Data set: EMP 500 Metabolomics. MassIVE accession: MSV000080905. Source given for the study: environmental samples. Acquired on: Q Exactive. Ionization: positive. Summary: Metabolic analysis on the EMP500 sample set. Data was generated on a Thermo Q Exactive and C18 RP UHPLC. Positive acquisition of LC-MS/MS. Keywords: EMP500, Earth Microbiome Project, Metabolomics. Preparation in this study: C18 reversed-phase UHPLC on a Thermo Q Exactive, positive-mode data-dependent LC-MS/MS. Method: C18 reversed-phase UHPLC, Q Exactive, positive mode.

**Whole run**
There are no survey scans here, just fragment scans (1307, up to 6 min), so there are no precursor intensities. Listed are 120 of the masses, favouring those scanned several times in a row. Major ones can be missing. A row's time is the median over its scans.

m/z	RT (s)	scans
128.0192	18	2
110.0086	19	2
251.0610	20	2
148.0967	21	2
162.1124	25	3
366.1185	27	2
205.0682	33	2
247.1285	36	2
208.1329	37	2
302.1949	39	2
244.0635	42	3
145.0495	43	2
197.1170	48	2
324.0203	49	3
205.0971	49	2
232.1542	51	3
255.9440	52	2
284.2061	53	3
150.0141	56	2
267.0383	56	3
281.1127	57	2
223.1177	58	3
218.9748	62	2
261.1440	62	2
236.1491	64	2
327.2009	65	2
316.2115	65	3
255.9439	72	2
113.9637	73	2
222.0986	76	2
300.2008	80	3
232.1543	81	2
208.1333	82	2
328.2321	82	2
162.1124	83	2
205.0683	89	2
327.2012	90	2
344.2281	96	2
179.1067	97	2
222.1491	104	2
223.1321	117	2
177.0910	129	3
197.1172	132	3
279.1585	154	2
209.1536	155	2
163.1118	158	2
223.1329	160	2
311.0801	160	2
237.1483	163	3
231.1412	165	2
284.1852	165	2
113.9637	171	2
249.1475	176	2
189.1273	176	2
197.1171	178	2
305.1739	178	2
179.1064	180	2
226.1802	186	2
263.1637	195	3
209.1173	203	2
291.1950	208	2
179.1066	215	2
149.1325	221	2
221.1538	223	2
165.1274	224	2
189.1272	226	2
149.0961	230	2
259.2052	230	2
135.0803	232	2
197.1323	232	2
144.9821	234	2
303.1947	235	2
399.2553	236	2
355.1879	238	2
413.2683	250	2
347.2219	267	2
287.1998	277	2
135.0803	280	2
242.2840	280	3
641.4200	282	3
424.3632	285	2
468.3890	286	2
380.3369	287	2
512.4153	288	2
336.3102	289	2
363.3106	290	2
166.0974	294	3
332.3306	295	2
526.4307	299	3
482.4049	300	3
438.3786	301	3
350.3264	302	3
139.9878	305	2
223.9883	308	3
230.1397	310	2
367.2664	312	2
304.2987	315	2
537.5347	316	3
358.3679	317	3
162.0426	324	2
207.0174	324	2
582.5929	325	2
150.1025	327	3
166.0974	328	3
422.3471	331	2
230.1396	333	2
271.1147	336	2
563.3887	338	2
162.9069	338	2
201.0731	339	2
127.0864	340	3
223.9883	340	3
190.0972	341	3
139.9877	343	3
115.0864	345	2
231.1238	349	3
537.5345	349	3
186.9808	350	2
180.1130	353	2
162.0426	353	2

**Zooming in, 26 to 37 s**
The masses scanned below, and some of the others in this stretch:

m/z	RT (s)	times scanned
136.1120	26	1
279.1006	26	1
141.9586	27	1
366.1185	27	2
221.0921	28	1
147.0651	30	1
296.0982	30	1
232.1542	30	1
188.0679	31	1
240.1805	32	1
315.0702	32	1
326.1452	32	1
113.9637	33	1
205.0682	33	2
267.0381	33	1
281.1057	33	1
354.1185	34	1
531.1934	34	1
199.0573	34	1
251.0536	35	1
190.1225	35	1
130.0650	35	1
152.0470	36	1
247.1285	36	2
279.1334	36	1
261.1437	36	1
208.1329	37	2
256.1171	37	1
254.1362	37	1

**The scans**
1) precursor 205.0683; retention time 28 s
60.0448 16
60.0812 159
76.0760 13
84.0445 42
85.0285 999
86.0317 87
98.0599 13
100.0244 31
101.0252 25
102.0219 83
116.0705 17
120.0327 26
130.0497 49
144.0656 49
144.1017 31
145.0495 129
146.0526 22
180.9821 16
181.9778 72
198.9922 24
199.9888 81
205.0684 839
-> Likely Mannitol, OCC(O)C(O)C(O)C(O)CO or a close isomer (C6H14O6, [M+Na]+). (p = 0.80).
Peaks:
85.0285: C4H5O2+
145.0495: C6H9O4+
205.0684: precursor

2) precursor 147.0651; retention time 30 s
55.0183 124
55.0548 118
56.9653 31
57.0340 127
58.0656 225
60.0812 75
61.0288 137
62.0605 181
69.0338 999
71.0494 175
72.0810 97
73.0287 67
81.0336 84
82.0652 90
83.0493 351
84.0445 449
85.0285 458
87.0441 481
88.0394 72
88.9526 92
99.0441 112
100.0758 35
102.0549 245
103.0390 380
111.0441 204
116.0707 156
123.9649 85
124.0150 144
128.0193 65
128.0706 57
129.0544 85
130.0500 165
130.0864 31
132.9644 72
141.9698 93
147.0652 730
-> Composition C6H11O4+; not identified further. May be an in-source fragment. (p = 1.00).
Peaks:
55.0183: C3H3O+
55.0548: C4H7+
57.0340: C3H5O+
61.0288: C2H5O2+
69.0338: C4H5O+
71.0494: C4H7O+
73.0287: C3H5O2+
81.0336: C5H5O+
83.0493: C5H7O+
85.0285: C4H5O2+
87.0441: C4H7O2+
99.0441: C5H7O2+
103.0390: C4H7O3+
111.0441: C6H7O2+
129.0544: C6H9O3+
147.0652: precursor

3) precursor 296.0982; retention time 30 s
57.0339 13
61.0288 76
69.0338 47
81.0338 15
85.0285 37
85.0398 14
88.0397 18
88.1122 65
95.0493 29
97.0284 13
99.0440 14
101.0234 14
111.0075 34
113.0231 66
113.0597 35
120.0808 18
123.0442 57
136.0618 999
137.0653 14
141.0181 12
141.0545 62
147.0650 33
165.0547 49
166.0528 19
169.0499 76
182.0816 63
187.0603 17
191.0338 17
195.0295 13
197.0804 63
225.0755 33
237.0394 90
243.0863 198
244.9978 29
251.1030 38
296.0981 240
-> Ion C11H14N5O5+, likely [M+H]+ of C11H13N5O5; structure open. (p = 0.94).
Peaks:
61.0288: C2H5O2+
69.0338: C4H5O+
113.0231: C5H5O3+
123.0442: C7H7O2+
136.0618: C5H6N5+
141.0545: C7H9O3+
169.0499: C8H9O4+
182.0816: C9H12NO3+
243.0863: C9H13N3O5+•
296.0981: precursor

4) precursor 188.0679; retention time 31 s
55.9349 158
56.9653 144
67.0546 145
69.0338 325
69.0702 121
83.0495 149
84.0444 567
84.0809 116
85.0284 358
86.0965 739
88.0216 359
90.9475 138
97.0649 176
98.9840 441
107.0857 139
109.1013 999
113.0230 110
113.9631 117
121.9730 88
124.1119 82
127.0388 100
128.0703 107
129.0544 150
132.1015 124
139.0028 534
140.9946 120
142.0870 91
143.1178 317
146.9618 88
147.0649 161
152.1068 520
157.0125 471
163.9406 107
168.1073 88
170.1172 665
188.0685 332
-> Composition C9H11NNaO2+; not identified further. This ion alone may not settle the call.

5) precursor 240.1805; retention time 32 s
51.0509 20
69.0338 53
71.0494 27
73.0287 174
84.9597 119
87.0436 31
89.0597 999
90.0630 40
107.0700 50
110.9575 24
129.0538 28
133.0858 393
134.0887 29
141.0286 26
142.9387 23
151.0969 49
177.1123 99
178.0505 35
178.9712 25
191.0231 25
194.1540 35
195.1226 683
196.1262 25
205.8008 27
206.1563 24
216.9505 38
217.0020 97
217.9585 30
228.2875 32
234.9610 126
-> Tentatively 3,6,9,12-Tetraoxatetradecan-1-ol, CCOCCOCCOCCOCCO (C10H22O5, [M+NH4]+). (p = 0.58).
Peaks:
69.0338: C4H5O+
73.0287: C3H5O2+
89.0597: C4H9O2+
107.0700: C4H11O3+
151.0969: C6H15O4+
177.1123: C8H17O4+
195.1226: C8H19O5+
Candidates for C10H22O5 [M+NH4]+, with the chance of each:
58% 3,6,9,12-Tetraoxatetradecan-1-ol, CCOCCOCCOCCOCCO
42% not listed

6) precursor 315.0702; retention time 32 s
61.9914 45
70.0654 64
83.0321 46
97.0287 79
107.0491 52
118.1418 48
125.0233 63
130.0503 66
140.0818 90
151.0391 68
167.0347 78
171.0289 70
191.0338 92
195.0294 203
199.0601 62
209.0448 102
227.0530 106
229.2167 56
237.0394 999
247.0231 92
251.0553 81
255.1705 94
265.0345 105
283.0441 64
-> By mass alone: 140.0818 C6H10N3O+, 130.0503 C5H8NO3+, 97.0287 C5H5O2+, 70.0654 C4H8N+.

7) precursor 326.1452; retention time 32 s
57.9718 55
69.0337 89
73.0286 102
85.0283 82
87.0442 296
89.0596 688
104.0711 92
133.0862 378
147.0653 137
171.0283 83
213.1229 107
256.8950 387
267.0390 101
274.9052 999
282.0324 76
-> By mass alone: 133.0862 C6H13O3+, 104.0711 C4H10NO2+, 89.0596 C4H9O2+, 87.0442 C4H7O2+, 85.0283 C4H5O2+, 73.0286 C3H5O2+, 69.0337 C4H5O+. Often a marker: 133.0862 (polyethylene glycol unit), 89.0596 (polyethylene glycol unit); isomers are possible.

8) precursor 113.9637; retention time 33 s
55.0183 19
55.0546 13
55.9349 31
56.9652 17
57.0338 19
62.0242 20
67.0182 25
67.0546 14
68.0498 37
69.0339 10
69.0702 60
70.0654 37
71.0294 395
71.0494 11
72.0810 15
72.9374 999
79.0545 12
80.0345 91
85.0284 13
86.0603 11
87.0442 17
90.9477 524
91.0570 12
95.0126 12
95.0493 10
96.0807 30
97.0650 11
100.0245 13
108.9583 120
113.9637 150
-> Likely iron adduct ion: FeC2H4NO+. (p = 0.97)

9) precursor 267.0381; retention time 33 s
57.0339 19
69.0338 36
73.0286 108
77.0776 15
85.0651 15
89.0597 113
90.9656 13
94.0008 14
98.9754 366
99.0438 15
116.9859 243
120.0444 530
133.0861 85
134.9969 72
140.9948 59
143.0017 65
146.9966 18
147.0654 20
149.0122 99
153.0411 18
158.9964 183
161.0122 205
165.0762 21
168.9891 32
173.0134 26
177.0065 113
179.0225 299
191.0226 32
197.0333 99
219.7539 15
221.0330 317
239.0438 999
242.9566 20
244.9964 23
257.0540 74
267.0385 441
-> Reads as metal adduct ion. (p = 0.75)

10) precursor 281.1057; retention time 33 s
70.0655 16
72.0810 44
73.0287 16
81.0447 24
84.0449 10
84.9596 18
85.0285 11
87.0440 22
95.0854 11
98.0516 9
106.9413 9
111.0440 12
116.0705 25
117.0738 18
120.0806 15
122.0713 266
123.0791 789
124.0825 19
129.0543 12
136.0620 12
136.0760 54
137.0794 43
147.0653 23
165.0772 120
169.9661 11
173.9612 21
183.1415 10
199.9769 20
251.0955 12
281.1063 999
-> Ion formula probably C12H17N4O2S+. (p = 0.58).
Peaks:
72.0810: C4H10N+
122.0713: C6H8N3+
123.0791: C6H9N3+•
136.0760: C8H10NO+
165.0772: C7H9N4O+
281.1063: precursor
Candidates for C12H16N4O2S [M+H]+, with the chance of each:
44% Cc1ncc(Cn2c(C)c(CCO)sc2=O)c(N)n1
56% not listed

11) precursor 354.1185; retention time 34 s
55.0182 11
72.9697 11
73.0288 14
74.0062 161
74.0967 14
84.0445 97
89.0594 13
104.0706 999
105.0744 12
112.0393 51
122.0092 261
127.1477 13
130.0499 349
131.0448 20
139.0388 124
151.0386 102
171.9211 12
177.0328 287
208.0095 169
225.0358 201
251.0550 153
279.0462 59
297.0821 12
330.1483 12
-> Candidate ion formulas, none certain: C16H20NO8+, score 0.75; C17H24NO3S2+, score 0.09. Under C16H20NO8+: fragment formulas: 251.0550 C12H11O6+, 208.0095 C5H6NO8+, 151.0386 C8H7O3+, 139.0388 C7H7O3+. Precursor loses C8H13NO5 to 151.0386.

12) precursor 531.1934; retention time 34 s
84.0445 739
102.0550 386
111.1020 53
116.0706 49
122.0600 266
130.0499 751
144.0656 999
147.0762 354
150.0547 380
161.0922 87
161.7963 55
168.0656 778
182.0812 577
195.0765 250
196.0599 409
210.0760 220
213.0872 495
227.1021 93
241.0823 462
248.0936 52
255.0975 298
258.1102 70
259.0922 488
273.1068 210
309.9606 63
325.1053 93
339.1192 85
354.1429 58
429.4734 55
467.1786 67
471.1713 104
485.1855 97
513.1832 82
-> Ion C21H31N4O12+, likely [M+H]+ of C21H30N4O12; structure open. (p = 0.91).
Peaks:
84.0445: C4H6NO+
102.0550: C4H8NO2+
116.0706: C5H10NO2+
122.0600: C7H8NO+
130.0499: C5H8NO3+
144.0656: C6H10NO3+
147.0762: C5H11N2O3+
150.0547: C8H8NO2+
161.0922: C6H13N2O3+
168.0656: C8H10NO3+
182.0812: C9H12NO3+
195.0765: C9H11N2O3+
196.0599: C9H10NO4+
210.0760: C10H12NO4+
213.0872: C9H13N2O4+
227.1021: C10H15N2O4+
241.0823: C10H13N2O5+
255.0975: C11H15N2O5+
259.0922: C10H15N2O6+
273.1068: C11H17N2O6+
339.1192: C15H19N2O7+
467.1786: C20H27N4O9+
471.1713: C19H27N4O10+
485.1855: C20H29N4O10+
513.1832: C21H29N4O11+

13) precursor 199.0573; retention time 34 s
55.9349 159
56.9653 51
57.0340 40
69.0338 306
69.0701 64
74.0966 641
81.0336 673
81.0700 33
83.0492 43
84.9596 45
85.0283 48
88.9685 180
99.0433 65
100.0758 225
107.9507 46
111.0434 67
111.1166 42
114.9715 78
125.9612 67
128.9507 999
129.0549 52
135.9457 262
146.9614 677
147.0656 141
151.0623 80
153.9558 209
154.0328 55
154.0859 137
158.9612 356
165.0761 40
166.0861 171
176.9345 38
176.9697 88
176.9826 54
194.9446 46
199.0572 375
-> By mass alone: 129.0549 C6H9O3+, 69.0701 C5H9+, 69.0338 C4H5O+.

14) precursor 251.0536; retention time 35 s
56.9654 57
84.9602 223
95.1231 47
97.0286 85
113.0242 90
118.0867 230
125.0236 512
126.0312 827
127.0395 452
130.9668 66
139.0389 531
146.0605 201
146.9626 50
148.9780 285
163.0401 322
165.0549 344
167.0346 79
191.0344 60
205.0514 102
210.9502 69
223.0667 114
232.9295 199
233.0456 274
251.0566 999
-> Composition C12H11O6+; not identified further. (p = 0.99).
Peaks:
97.0286: C5H5O2+
113.0242: C5H5O3+
125.0236: C6H5O3+
126.0312: C6H6O3+•
127.0395: C6H7O3+
139.0389: C7H7O3+
165.0549: C9H9O3+
167.0346: C8H7O4+
191.0344: C10H7O4+
233.0456: C12H9O5+
251.0566: precursor

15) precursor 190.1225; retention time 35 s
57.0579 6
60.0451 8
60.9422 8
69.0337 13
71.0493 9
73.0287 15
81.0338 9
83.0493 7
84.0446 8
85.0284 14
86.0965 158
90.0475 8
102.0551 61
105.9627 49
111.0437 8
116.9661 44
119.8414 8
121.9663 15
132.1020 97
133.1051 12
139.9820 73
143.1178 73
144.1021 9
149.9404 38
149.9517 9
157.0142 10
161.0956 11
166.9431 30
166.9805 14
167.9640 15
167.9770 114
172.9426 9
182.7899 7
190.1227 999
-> Ion formula probably C12H16NO+. This ion alone may not settle the call.

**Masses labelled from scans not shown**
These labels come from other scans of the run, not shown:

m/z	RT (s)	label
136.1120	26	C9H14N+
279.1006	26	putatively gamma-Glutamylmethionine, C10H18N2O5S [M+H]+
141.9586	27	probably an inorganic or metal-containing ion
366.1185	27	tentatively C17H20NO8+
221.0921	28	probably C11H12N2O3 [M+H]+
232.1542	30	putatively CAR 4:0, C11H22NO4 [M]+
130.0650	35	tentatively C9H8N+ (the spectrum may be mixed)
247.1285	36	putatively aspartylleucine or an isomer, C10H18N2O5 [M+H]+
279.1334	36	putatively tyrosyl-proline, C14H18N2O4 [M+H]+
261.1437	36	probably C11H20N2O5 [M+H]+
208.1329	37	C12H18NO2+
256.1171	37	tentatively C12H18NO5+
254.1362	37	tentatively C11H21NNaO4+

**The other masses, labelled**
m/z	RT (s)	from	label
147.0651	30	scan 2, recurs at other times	C6H11O4+ (perhaps background, or a peak's tail)
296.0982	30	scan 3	probably C11H13N5O5 [M+H]+
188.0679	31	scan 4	probably C9H11NNaO2+
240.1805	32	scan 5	tentatively 3,6,9,12-Tetraoxatetradecan-1-ol, C10H22O5 [M+NH4]+, usually a lab contaminant
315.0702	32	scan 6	unknown
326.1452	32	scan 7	unknown
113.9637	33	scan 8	probably an iron adduct ion
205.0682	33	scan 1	likely Mannitol or an isomer, C6H14O6 [M+Na]+
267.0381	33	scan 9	probably a metal adduct ion
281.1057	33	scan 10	tentatively C12H17N4O2S+
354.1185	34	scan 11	unknown
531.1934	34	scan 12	probably C21H30N4O12 [M+H]+
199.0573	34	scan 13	unknown
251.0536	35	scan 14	C12H11O6+
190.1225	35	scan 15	tentatively C12H16NO+
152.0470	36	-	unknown